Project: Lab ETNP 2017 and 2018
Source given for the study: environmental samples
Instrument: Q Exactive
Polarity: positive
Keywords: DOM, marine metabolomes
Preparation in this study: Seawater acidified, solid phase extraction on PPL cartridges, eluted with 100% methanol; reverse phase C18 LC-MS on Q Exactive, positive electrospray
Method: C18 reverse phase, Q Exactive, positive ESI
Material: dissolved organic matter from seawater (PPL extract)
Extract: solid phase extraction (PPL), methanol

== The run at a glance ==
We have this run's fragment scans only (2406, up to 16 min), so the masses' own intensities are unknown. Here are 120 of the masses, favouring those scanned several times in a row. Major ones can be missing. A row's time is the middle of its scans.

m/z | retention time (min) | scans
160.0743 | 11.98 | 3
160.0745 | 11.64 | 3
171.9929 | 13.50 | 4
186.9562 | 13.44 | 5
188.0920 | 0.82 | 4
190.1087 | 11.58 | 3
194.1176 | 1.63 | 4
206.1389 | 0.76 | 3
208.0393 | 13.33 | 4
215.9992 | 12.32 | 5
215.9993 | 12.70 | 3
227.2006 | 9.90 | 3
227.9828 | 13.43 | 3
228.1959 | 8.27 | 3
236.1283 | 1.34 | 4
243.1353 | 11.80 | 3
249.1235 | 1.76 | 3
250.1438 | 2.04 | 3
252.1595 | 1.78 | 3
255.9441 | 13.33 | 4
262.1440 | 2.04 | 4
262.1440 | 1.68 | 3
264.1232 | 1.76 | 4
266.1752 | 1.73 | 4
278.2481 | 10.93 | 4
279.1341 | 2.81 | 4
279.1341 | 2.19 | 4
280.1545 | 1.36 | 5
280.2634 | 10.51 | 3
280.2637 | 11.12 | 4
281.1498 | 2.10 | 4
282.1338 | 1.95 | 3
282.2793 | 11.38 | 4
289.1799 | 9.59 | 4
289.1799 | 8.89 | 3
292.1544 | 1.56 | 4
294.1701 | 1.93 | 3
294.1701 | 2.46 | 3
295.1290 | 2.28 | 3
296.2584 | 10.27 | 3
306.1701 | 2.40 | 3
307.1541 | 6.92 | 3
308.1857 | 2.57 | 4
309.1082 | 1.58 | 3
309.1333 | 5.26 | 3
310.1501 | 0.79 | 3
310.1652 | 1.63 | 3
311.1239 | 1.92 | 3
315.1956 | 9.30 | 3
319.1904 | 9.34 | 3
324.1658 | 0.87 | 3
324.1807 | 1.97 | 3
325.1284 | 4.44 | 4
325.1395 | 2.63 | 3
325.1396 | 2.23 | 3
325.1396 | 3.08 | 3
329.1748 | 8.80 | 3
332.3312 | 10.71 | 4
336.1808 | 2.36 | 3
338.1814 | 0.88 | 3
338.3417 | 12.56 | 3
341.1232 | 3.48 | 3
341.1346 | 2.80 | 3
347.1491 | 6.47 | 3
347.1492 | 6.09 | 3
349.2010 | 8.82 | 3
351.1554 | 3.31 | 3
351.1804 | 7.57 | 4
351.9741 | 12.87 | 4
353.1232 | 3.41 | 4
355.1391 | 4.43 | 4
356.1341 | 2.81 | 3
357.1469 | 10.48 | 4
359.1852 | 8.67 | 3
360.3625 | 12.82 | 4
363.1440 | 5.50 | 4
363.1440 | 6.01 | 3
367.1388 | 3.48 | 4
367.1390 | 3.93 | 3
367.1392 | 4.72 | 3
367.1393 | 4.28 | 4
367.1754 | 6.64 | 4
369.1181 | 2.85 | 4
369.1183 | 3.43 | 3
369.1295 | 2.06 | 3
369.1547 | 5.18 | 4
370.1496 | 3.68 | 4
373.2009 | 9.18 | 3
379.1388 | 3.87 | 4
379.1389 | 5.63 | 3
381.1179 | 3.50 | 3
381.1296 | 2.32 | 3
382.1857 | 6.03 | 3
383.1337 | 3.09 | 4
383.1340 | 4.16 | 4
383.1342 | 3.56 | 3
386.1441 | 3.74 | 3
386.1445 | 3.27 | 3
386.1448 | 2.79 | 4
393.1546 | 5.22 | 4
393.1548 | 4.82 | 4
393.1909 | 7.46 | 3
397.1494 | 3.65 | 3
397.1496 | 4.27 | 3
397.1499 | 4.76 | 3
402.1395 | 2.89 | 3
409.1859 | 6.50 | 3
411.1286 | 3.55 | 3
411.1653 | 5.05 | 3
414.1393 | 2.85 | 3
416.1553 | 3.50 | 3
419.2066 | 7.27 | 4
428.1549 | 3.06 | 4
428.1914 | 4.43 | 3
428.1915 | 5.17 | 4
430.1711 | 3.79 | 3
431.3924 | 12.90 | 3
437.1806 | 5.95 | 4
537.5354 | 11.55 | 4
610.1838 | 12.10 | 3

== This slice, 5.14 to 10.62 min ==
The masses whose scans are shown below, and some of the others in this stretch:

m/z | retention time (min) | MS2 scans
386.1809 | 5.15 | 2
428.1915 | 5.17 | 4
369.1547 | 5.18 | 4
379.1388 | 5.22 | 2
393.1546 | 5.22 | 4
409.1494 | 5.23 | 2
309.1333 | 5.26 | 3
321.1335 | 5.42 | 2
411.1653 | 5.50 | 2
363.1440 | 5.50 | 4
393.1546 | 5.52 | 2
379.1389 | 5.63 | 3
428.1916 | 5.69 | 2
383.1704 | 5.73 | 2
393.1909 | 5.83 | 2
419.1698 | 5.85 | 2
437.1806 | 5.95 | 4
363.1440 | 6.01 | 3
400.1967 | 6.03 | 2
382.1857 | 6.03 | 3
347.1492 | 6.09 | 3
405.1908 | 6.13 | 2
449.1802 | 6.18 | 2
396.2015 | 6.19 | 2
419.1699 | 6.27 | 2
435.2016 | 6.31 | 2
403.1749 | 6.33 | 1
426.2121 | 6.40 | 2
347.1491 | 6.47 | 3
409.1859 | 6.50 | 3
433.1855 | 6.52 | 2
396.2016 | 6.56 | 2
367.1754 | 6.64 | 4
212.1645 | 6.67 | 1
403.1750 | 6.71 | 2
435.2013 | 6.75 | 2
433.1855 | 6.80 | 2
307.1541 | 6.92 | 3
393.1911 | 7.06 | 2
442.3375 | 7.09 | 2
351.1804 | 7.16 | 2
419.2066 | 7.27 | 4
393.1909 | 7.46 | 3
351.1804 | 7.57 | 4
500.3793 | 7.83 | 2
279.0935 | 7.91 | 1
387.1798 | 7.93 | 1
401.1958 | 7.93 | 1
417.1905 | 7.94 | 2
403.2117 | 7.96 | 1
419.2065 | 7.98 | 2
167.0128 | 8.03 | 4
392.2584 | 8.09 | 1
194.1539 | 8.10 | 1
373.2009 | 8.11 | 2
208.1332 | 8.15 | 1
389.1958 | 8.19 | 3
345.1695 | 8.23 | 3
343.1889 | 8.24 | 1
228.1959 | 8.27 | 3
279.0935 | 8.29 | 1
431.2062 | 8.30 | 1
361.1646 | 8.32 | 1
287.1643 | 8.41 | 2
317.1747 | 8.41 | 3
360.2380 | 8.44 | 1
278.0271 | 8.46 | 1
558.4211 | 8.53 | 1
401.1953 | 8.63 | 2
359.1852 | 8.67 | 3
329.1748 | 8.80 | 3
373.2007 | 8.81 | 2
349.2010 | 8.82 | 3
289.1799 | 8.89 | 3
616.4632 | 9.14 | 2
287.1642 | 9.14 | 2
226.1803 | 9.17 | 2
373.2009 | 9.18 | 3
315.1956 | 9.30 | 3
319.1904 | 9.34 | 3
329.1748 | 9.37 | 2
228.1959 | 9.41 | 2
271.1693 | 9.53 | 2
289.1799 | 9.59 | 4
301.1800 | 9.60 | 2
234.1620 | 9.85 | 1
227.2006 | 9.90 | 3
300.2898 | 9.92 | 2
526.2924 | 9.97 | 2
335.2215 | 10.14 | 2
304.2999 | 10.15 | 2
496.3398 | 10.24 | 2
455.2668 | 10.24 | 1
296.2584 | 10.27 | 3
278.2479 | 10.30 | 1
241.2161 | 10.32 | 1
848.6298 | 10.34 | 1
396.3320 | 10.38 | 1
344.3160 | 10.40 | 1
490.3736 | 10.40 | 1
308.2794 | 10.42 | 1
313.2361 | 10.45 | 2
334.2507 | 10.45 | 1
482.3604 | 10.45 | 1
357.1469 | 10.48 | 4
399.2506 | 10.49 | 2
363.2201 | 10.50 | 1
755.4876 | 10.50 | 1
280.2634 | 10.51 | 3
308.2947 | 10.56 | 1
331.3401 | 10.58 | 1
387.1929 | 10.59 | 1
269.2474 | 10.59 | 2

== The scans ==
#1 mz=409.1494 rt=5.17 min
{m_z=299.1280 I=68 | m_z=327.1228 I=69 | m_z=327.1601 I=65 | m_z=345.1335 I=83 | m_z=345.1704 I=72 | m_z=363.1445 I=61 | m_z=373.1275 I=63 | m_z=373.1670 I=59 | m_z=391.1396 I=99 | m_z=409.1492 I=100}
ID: C20H25O9+; most likely C20H24O9 as [M+H]+. No structure assigned. Confidence 0.93.
Candidates for C20H24O9 [M+H]+, with the chance of each:
Eurycomanone, C=C1C(O)C2(O)OCC34C(CC5C(C)=CC(=O)C(O)C5(C)C23)OC(=O)C(O)C14O 9%
CC1C(=O)OC2C(O)C34C5CC(C(C)(C)C)C36CC(=O)OC6OC4(C(=O)O5)C12O 6%
not listed 85%
Fragment ions:
299.1280: C18H19O4+
327.1228: C19H19O5+
345.1335: C19H21O6+ (CH2O2 + H2O lost)
363.1445: C19H23O7+ (CH2O2 lost)
373.1275: C20H21O7+ (2 H2O lost)
391.1396: C20H23O8+ (H2O lost)
409.1492: precursor

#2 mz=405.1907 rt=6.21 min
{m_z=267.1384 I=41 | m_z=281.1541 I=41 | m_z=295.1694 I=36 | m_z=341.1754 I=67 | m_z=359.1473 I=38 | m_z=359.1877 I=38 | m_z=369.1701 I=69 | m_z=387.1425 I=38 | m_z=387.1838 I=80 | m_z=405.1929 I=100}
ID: C22H29O7+; most likely C22H28O7 as [M+H]+. No structure assigned. Confidence 0.84.
Fragment ions:
267.1384: C18H19O2+
281.1541: C19H21O2+
295.1694: C20H23O2+
341.1754: C21H25O4+ (CH2O2 + H2O lost)
369.1701: C22H25O5+ (2 H2O lost)
405.1929: precursor

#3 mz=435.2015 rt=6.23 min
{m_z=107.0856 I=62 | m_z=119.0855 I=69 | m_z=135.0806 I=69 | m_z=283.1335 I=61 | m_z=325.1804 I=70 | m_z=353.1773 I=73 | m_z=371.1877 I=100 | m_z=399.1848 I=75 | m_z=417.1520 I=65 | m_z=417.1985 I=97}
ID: C23H31O8+; most likely C23H30O8 as [M+H]+. No structure assigned. Confidence 0.74.
Fragment ions:
107.0856: C8H11+
119.0855: C9H11+
135.0806: C9H11O+
283.1335: C18H19O3+
325.1804: C21H25O3+

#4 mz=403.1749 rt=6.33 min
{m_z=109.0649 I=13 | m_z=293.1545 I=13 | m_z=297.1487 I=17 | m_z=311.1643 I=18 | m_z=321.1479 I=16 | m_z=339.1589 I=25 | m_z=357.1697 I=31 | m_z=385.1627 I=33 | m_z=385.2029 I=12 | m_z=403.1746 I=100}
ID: Ion formula C22H27O7+; adduct and structure open. A better scan would help confirm this. Confidence 0.97.
Fragment ions:
109.0649: C7H9O+
293.1545: C20H21O2+
297.1487: C19H21O3+
311.1643: C20H23O3+ (C2H4O4 lost)
321.1479: C21H21O3+
339.1589: C21H23O4+ (CH2O2 + H2O lost)
357.1697: C21H25O5+ (CH2O2 lost)
403.1746: precursor

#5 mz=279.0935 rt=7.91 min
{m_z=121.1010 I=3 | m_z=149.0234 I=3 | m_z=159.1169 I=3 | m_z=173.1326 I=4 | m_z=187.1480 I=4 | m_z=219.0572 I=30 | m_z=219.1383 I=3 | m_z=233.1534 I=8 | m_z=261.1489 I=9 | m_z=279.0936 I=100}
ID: Ion formula C18H16OP+; adduct and structure open.

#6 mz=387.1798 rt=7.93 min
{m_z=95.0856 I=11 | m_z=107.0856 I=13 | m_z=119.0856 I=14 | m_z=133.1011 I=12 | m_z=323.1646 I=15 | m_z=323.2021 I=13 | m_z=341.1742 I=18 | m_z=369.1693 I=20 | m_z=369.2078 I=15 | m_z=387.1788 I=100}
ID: Ion formula C22H27O6+; adduct and structure open. A better scan would help confirm this. Confidence 0.97.
Fragment ions:
95.0856: C7H11+
107.0856: C8H11+
119.0856: C9H11+
133.1011: C10H13+
323.1646: C21H23O3+ (CH2O2 + H2O lost)
341.1742: C21H25O4+ (CH2O2 lost)
369.1693: C22H25O5+ (H2O lost)
387.1788: precursor

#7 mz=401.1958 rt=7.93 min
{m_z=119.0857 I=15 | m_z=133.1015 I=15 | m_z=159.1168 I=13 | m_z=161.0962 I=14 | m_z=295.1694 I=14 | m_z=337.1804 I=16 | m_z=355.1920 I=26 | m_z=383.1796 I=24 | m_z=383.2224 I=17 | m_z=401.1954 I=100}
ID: Ion formula C23H29O6+; adduct and structure open. Confidence 0.97.
Candidates for C23H28O6 [M+H]+, with the chance of each:
CC12CC3OC34C(C3CC5(CC(=O)CCC54C)OC3=O)C1CCC21CCC(=O)O1 38%
CC12CCC(=O)CC1=CC(C(=O)O)C1C3CCC4(CCC(=O)O4)C3(C)CC3OC312 3%
CC12CCC(=O)C=C1CC(C(=O)O)C1C2C(=O)CC2(C)C1CCC21CCC(=O)O1 3%
not listed 56%
Fragment ions:
119.0857: C9H11+
133.1015: C10H13+
159.1168: C12H15+
161.0962: C11H13O+
295.1694: C20H23O2+
337.1804: C22H25O3+ (CH2O2 + H2O lost)
401.1954: precursor

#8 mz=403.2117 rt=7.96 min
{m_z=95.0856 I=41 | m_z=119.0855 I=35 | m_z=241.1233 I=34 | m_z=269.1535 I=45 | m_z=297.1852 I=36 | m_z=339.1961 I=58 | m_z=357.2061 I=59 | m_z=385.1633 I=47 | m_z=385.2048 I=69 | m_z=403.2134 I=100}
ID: Ion formula C23H31O6+; adduct and structure open. Confidence 0.99.
Fragment ions:
95.0856: C7H11+
119.0855: C9H11+
241.1233: C16H17O2+
269.1535: C18H21O2+
297.1852: C20H25O2+
339.1961: C22H27O3+ (CH2O2 + H2O lost)
357.2061: C22H29O4+ (CH2O2 lost)
403.2134: precursor

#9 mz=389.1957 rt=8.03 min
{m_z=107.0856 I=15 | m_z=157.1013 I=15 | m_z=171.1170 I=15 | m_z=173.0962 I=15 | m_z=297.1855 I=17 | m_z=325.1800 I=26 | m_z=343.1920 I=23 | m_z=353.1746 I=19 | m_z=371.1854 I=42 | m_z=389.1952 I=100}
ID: C22H29O6+; most likely C22H28O6 as [M+H]+. No structure assigned. Confidence 0.77.
Fragment ions:
107.0856: C8H11+
157.1013: C12H13+
171.1170: C13H15+
173.0962: C12H13O+
297.1855: C20H25O2+ (C2H4O4 lost)
325.1800: C21H25O3+ (CH2O2 + H2O lost)
353.1746: C22H25O4+ (2 H2O lost)
371.1854: C22H27O5+ (H2O lost)
389.1952: precursor

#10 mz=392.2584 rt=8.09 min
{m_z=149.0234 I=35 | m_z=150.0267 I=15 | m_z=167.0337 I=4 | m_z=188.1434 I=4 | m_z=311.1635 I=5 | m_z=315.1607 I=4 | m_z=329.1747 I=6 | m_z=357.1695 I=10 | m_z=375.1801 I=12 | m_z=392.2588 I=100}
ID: No formula scored well. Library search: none.

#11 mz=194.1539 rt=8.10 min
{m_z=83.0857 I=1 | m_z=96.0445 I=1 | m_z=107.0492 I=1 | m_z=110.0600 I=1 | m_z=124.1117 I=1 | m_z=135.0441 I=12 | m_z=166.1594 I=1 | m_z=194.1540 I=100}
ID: Tentative composition C12H20NO+.

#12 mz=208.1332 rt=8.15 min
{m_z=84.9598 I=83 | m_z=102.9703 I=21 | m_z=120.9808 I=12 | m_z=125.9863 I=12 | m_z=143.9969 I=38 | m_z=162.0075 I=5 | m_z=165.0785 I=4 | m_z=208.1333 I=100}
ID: Tentative composition C12H18NO2+. Some main peaks are unassigned, so the spectrum may be mixed.

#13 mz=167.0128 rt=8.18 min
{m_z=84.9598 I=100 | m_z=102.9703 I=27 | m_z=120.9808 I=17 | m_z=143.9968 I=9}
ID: Reads as inorganic or metal-containing ion. Confidence 0.80.

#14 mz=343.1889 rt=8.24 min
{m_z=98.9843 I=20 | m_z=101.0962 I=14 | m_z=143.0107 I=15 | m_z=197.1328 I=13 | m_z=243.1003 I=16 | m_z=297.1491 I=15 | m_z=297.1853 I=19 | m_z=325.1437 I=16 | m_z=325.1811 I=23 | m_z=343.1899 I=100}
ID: Tentative composition C21H27O4+. Confidence 0.64.
Fragment ions:
101.0962: C6H13O+
197.1328: C15H17+
297.1491: C19H21O3+ (C2H6O lost)
297.1853: C20H25O2+ (CH2O2 lost)
343.1899: precursor

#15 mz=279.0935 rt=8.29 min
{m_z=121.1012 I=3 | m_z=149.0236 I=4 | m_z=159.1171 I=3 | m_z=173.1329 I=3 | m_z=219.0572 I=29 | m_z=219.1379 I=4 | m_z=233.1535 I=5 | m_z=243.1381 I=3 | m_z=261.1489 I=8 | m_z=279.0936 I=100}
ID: Ion formula C18H16OP+; adduct and structure open.

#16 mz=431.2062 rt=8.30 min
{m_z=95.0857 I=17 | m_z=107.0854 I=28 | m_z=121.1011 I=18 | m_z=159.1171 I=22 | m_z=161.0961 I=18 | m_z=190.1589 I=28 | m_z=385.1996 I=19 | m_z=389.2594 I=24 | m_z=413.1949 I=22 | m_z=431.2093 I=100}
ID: Tentative composition C24H31O7+. Confidence 0.84.
Fragment ions:
95.0857: C7H11+
107.0854: C8H11+
121.1011: C9H13+
159.1171: C12H15+
161.0961: C11H13O+
431.2093: precursor

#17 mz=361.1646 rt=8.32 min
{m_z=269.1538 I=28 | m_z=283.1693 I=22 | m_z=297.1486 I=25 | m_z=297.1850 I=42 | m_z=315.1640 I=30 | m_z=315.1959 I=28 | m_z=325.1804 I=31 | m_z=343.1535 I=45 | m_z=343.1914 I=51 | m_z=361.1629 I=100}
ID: Tentative composition C20H25O6+. Confidence 0.75.
Fragment ions:
269.1538: C18H21O2+ (C2H4O4 lost)
283.1693: C19H23O2+ (CH2O4 lost)
297.1486: C19H21O3+ (CH2O2 + H2O lost)
343.1535: C20H23O5+ (H2O lost)
361.1629: precursor

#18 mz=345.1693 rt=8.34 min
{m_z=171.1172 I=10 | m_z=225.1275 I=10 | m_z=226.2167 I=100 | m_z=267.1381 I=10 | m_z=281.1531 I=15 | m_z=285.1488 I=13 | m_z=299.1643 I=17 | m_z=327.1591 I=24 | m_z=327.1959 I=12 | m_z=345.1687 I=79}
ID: Ion formula C20H25O5+; adduct and structure open.

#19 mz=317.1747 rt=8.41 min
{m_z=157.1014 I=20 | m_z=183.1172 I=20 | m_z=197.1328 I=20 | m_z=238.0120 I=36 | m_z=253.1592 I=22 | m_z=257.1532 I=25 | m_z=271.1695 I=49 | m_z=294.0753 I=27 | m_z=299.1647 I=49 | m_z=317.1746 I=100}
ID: C19H25O4+; most likely C19H24O4 as [M+H]+. No structure assigned. Confidence 0.74.
Fragment ions:
157.1014: C12H13+
183.1172: C14H15+
197.1328: C15H17+
253.1592: C18H21O+ (CH2O2 + H2O lost)
257.1532: C17H21O2+ (C2H4O2 lost)
271.1695: C18H23O2+ (CH2O2 lost)
299.1647: C19H23O3+ (H2O lost)
317.1746: precursor

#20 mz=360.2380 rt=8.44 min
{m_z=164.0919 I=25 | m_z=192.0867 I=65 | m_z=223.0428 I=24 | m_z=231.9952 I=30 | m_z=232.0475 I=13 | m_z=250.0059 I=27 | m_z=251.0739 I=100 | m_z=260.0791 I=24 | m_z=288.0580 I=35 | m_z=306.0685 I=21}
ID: Tentative composition C18H34NO6+. Another ion of the same compound would help confirm this. Some main peaks are unassigned, so the spectrum may be mixed.

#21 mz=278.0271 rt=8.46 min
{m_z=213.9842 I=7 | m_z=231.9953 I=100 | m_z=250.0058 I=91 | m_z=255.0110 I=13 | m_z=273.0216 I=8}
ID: Reads as metal adduct ion. Confidence 0.59.

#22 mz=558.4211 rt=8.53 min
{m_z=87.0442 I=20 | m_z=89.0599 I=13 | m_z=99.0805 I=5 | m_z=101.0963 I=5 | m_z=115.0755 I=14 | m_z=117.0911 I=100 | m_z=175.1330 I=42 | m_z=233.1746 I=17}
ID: Tentatively PPG (9), CC(O)COC(C)COC(C)COC(C)COC(C)COC(C)COC(C)COC(C)COC(C)CO (C27H56O10, [M+NH4]+). Confidence 0.66. Class: Organooxygen compounds.
Candidates for C27H56O10 [M+NH4]+, with the chance of each:
PPG (9), CC(O)COC(C)COC(C)COC(C)COC(C)COC(C)COC(C)COC(C)COC(C)CO 66%
not listed 34%
Fragment ions:
87.0442: C4H7O2+
89.0599: C4H9O2+
99.0805: C6H11O+
101.0963: C6H13O+
115.0755: C6H11O2+
117.0911: C6H13O2+
175.1330: C9H19O3+
233.1746: C12H25O4+

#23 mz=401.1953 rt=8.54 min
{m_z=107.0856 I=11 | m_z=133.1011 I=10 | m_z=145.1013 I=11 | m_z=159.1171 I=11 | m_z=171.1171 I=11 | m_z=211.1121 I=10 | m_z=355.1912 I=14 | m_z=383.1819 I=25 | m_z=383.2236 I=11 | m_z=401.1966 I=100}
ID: Tentative composition C23H29O6+. Confidence 0.60.
Fragment ions:
107.0856: C8H11+
133.1011: C10H13+
145.1013: C11H13+
159.1171: C12H15+
171.1171: C13H15+
211.1121: C15H15O+
355.1912: C22H27O4+ (CH2O2 lost)
401.1966: precursor

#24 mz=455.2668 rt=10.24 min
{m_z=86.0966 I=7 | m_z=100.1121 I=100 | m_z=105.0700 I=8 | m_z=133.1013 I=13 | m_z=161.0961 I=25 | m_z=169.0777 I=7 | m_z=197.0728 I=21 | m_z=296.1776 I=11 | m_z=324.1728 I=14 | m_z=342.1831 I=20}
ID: By mass alone: 133.1013 C10H13+, 105.0700 C8H9+, 100.1121 C6H14N+, 86.0966 C5H12N+. No formula scored well. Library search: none.

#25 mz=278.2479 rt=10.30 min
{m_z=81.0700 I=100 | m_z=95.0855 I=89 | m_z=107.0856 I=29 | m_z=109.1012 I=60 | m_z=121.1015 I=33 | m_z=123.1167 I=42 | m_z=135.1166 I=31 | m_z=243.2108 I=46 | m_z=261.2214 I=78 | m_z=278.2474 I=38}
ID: Likely the lipid FA 18:3 amide (C18H31NO, [M+H]+). Confidence 0.76.
Fragment ions:
81.0700: C6H9+
95.0855: C7H11+
107.0856: C8H11+
109.1012: C8H13+
121.1015: C9H13+
123.1167: C9H15+
135.1166: C10H15+
243.2108: C18H27+ (H2O + NH3 lost)
261.2214: C18H29O+ (NH3 lost)
278.2474: precursor

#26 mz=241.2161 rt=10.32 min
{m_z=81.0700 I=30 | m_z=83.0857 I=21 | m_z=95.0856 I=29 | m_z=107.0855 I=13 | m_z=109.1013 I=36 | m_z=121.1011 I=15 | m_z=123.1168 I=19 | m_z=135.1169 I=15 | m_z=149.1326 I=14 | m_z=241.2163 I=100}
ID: C15H29O2+; most likely C15H28O2 as [M+H]+. No structure assigned. Confidence 0.87.
Fragment ions:
81.0700: C6H9+
83.0857: C6H11+
95.0856: C7H11+
107.0855: C8H11+
109.1013: C8H13+
121.1011: C9H13+
123.1168: C9H15+
241.2163: precursor

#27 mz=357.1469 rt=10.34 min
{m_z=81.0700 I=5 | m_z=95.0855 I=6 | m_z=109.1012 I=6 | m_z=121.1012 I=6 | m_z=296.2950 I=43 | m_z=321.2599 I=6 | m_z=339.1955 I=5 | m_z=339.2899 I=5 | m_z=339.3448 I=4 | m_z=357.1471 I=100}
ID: By mass alone: 121.1012 C9H13+, 109.1012 C8H13+, 95.0855 C7H11+, 81.0700 C6H9+. No formula scored well. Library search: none.

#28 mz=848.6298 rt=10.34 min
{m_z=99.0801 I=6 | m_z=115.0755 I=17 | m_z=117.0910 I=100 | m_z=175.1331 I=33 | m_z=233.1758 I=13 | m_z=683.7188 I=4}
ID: [M+NH4]+ of C42H86O15, probably CC(O)COC(C)COC(C)COC(C)COC(C)COC(C)COC(C)COC(C)COC(C)COC(C)COC(C)COC(C)COC(C)COC(C)CO. Confidence 0.78. Class: Organooxygen compounds.
Candidates for C42H86O15 [M+NH4]+, with the chance of each:
CC(O)COC(C)COC(C)COC(C)COC(C)COC(C)COC(C)COC(C)COC(C)COC(C)COC(C)COC(C)COC(C)COC(C)CO 78%
not listed 22%
Fragment ions:
99.0801: C6H11O+
115.0755: C6H11O2+
117.0910: C6H13O2+
175.1331: C9H19O3+
233.1758: C12H25O4+

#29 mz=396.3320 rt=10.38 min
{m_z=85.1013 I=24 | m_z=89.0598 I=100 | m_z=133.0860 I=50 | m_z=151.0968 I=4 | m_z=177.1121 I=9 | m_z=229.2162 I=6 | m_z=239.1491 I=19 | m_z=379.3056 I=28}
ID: [M+NH4]+ of C20H42O6; a weak lead is 2-[2-[2-[2-(2-decoxyethoxy)ethoxy]ethoxy]ethoxy]ethanol, CCCCCCCCCCOCCOCCOCCOCCOCCO or something close to it. Confidence 0.51. Class: Organooxygen compounds.
Fragment ions:
85.1013: C6H13+
89.0598: C4H9O2+
133.0860: C6H13O3+
151.0968: C6H15O4+
177.1121: C8H17O4+
239.1491: C10H23O6+
379.3056: C20H43O6+ (NH3 lost)

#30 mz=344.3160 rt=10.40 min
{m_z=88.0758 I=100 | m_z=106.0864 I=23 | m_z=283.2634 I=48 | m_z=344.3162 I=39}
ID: [M+H]+ of C20H41NO3; a weak lead is N,N-bis(2-hydroxyethyl)hexadecanamide, CCCCCCCCCCCCCCCC(=O)N(CCO)CCO or something close to it. Confidence 0.65. Class: Fatty Acyls.
Fragment ions:
88.0758: C4H10NO+
106.0864: C4H12NO2+
283.2634: C18H35O2+ (C2H7NO lost)
344.3162: precursor

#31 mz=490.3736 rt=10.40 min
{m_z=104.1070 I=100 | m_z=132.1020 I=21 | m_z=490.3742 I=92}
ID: Likely LDGCC 16:0, CCCCCCCCCCCCCCCC(=O)OCC(O)COC(OCC[N+](C)(C)C)C(=O)[O-] or a close isomer (C26H51NO7, [M+H]+). Confidence 0.84.
Fragment ions:
104.1070: C5H14NO+
132.1020: C6H14NO2+
490.3742: precursor

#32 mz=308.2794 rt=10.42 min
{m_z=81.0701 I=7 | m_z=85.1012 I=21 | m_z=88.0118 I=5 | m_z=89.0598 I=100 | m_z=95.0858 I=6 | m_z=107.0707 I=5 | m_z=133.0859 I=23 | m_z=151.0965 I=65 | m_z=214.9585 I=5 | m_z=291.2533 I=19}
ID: [M+NH4]+ of C16H34O4; a weak lead is 2-[2-(2-decoxyethoxy)ethoxy]ethanol, CCCCCCCCCCOCCOCCOCCO or something close to it. Confidence 0.54. Class: Organooxygen compounds.
Fragment ions:
81.0701: C6H9+
85.1012: C6H13+
95.0858: C7H11+
107.0707: C4H11O3+
151.0965: C6H15O4+
291.2533: C16H35O4+ (NH3 lost)

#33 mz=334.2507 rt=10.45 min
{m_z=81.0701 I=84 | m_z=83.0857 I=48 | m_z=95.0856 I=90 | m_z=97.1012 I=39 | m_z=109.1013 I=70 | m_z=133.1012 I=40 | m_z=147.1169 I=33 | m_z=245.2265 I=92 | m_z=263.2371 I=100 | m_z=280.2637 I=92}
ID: By mass alone: 147.1169 C11H15+, 133.1012 C10H13+, 109.1013 C8H13+, 97.1012 C7H13+, 95.0856 C7H11+, 83.0857 C6H11+, 81.0701 C6H9+. No formula scored well. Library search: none.

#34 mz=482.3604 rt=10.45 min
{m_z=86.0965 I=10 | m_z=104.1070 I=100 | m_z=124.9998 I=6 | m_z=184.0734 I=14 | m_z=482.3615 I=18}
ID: Likely the lipid LPC O-16:0 (C24H52NO6P, [M+H]+). Confidence 0.84.
Fragment ions:
86.0965: C5H12N+
104.1070: C5H14NO+
124.9998: C2H6O4P+
184.0734: C5H15NO4P+
482.3615: precursor

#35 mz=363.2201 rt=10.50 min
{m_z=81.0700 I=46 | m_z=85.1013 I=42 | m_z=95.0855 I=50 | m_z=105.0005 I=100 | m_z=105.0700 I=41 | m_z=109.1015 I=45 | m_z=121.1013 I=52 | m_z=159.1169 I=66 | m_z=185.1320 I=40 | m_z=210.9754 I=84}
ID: Ion formula C18H35O5S+; adduct and structure open. Confidence 0.97. Class: Carboxylic acids and derivatives. A better scan would help confirm this.
Fragment ions:
81.0700: C6H9+
85.1013: C6H13+
95.0855: C7H11+
105.0005: C3H5O2S+
105.0700: C8H9+
109.1015: C8H13+
121.1013: C9H13+
159.1169: C12H15+
185.1320: C14H17+

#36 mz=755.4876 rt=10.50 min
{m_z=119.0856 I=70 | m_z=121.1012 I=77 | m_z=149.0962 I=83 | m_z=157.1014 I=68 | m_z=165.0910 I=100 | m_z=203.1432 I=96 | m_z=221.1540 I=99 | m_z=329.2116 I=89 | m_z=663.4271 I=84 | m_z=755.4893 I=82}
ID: Ranked ion formulas (unconfirmed): C48H67O7+, score 0.59. If right, neutral C48H66O7, [M+H]+. Assuming C48H67O7+: fragment formulas: 663.4271 C41H59O7+, 329.2116 C21H29O3+, 221.1540 C14H21O2+, 203.1432 C14H19O+, 165.0910 C10H13O2+, 157.1014 C12H13+, 149.0962 C10H13O+, 121.1012 C9H13+, 119.0856 C9H11+. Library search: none.

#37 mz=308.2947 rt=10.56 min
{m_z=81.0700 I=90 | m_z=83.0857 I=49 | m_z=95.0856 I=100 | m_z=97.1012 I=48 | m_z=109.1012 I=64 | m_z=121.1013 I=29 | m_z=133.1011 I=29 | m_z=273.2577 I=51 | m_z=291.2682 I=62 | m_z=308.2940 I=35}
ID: Tentatively the lipid FA 20:2 amide (C20H37NO, [M+H]+). Confidence 0.50.
Fragment ions:
81.0700: C6H9+
83.0857: C6H11+
95.0856: C7H11+
97.1012: C7H13+
109.1012: C8H13+
121.1013: C9H13+
133.1011: C10H13+
273.2577: C20H33+ (H2O + NH3 lost)
291.2682: C20H35O+ (NH3 lost)
308.2940: precursor

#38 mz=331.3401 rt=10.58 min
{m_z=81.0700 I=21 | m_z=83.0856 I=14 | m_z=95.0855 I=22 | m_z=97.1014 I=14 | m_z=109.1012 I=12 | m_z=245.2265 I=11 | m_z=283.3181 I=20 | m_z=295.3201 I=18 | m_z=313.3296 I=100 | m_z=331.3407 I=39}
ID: Mass differences fit H2O to 313.3296, 2 H2O to 295.3201. By mass alone: 109.1012 C8H13+, 97.1014 C7H13+, 95.0855 C7H11+, 83.0856 C6H11+, 81.0700 C6H9+. No formula scored well. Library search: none.

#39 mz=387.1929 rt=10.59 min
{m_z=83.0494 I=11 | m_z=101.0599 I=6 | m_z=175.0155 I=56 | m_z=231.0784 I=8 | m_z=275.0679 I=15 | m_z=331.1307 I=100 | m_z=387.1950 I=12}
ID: Tentative composition C21H27N2O5+.

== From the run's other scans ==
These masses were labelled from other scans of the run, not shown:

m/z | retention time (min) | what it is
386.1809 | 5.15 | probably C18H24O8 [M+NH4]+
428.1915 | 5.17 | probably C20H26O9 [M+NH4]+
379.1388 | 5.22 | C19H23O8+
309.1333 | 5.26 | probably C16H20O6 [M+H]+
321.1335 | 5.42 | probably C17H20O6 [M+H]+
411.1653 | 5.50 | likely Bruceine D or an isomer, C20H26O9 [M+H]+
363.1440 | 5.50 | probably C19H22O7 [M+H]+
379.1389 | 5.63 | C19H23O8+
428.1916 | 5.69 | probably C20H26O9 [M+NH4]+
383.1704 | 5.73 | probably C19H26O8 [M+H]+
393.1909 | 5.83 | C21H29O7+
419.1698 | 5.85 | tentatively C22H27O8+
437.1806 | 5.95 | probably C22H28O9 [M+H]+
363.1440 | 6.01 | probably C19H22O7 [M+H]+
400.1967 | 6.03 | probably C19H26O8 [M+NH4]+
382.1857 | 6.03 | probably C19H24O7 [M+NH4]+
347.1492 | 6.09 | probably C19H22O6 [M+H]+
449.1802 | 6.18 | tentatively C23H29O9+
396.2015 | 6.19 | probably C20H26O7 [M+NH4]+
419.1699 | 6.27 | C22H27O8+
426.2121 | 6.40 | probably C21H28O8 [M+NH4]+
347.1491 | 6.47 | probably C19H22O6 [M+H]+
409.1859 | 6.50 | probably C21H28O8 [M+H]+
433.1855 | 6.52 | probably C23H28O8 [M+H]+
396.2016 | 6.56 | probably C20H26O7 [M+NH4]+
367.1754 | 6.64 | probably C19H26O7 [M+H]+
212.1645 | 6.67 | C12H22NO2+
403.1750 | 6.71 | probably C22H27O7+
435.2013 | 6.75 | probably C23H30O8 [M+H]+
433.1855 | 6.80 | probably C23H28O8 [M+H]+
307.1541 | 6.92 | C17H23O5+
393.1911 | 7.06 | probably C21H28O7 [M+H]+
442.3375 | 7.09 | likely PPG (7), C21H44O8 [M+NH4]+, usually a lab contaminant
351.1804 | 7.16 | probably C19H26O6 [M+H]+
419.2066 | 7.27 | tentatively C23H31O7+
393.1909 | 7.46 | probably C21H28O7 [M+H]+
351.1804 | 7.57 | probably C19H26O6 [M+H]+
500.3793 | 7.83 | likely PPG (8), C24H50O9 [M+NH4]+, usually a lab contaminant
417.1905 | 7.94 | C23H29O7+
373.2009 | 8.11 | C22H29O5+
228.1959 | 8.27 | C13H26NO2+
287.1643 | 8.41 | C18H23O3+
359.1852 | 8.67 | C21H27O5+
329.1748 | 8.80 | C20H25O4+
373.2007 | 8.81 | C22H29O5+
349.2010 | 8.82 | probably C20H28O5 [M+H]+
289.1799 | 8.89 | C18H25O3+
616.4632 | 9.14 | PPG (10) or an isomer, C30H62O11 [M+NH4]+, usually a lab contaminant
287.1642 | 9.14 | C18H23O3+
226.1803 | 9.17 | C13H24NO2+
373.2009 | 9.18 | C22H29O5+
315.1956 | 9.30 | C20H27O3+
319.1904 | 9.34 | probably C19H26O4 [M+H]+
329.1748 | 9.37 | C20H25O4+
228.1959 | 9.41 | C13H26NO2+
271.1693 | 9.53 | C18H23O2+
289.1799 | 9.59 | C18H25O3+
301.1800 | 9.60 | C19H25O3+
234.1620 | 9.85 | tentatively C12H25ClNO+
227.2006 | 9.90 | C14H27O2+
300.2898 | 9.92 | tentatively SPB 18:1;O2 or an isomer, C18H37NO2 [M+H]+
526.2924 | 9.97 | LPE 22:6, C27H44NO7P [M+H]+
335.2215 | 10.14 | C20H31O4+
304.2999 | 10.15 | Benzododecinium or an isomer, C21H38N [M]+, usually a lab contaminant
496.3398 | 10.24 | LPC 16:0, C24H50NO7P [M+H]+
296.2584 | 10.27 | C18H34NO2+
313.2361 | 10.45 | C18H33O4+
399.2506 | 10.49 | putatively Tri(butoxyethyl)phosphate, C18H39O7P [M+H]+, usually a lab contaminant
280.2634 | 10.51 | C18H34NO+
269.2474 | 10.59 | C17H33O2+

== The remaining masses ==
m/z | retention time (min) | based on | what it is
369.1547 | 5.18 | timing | probably [M+H]+ of the molecule that gives 386.1809 (C18H24O8)
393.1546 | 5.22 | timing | probably [M+H-H2O]+ of the molecule that gives 428.1915 (C20H26O9)
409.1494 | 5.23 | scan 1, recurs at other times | probably C20H24O9 [M+H]+ (perhaps background, or a peak's tail)
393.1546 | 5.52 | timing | probably [M+H-H2O]+ of the molecule that gives 411.1653 (likely Bruceine D or an isomer)
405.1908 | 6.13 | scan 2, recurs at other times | probably C22H28O7 [M+H]+ (perhaps background, or a peak's tail)
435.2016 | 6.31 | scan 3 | probably C23H30O8 [M+H]+
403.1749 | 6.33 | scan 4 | probably C22H27O7+
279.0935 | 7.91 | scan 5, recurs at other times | probably C18H16OP+ (perhaps background, or a peak's tail)
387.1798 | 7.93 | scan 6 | probably C22H27O6+
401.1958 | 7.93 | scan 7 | C23H29O6+
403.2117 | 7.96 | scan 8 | C23H31O6+
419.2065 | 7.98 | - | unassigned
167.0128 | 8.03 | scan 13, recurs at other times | probably an inorganic or metal-containing ion (perhaps background, or a peak's tail)
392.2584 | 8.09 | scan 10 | unassigned
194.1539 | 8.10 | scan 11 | tentatively C12H20NO+
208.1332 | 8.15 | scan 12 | tentatively C12H18NO2+ (the spectrum may be mixed)
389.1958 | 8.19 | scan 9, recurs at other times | probably C22H28O6 [M+H]+ (perhaps background, or a peak's tail)
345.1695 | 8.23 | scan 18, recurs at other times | probably C20H25O5+ (perhaps background, or a peak's tail)
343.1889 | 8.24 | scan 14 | tentatively C21H27O4+
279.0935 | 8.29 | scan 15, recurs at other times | probably C18H16OP+ (perhaps background, or a peak's tail)
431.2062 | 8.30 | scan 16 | tentatively C24H31O7+
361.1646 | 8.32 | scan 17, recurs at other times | tentatively C20H25O6+ (perhaps background, or a peak's tail)
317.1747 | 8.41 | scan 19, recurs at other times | probably C19H24O4 [M+H]+ (perhaps background, or a peak's tail)
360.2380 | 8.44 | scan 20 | tentatively C18H34NO6+ (the spectrum may be mixed)
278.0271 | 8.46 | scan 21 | probably a metal adduct ion
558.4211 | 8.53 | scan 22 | tentatively PPG (9), C27H56O10 [M+NH4]+, usually a lab contaminant
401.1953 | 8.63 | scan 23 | tentatively C23H29O6+
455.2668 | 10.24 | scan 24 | unassigned
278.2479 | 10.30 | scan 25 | likely FA 18:3 amide, C18H31NO [M+H]+
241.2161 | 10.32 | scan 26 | probably C15H28O2 [M+H]+
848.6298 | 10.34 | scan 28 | likely CC(O)COC(C)COC(C)COC(C)COC(C)COC(C)COC(C)COC(C)COC(C)COC(C)COC(C)COC(C)COC(C)COC(C)CO, C42H86O15 [M+NH4]+, usually a lab contaminant
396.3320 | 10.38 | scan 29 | tentatively 2-[2-[2-[2-(2-decoxyethoxy)ethoxy]ethoxy]ethoxy]ethanol or an isomer, C20H42O6 [M+NH4]+, usually a lab contaminant
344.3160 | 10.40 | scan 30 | tentatively N,N-bis(2-hydroxyethyl)hexadecanamide or an isomer, C20H41NO3 [M+H]+, usually a lab contaminant
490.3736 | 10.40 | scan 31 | likely LDGCC 16:0 or an isomer, C26H51NO7 [M+H]+
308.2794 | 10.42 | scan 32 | tentatively 2-[2-(2-decoxyethoxy)ethoxy]ethanol or an isomer, C16H34O4 [M+NH4]+, usually a lab contaminant
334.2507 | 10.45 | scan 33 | unassigned
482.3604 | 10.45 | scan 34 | likely LPC O-16:0, C24H52NO6P [M+H]+
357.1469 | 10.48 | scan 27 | unassigned
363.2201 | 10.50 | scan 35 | probably C18H35O5S+
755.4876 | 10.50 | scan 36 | unassigned
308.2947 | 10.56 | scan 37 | tentatively FA 20:2 amide, C20H37NO [M+H]+
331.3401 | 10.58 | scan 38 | unassigned
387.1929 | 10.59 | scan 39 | tentatively C21H27N2O5+

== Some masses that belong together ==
- At 5.15 min, 2 masses probably come from one molecule, C18H24O8: 386.1809 [M+NH4]+ and 369.1547 [M+H]+.
- At 5.17 min, 2 masses probably come from one molecule, C20H26O9: 428.1915 [M+NH4]+ and 393.1546 [M+H-H2O]+.
- At 5.50 min, 2 masses probably come from one molecule, likely Bruceine D or an isomer (C20H26O9): 411.1653 [M+H]+ and 393.1546 [M+H-H2O]+.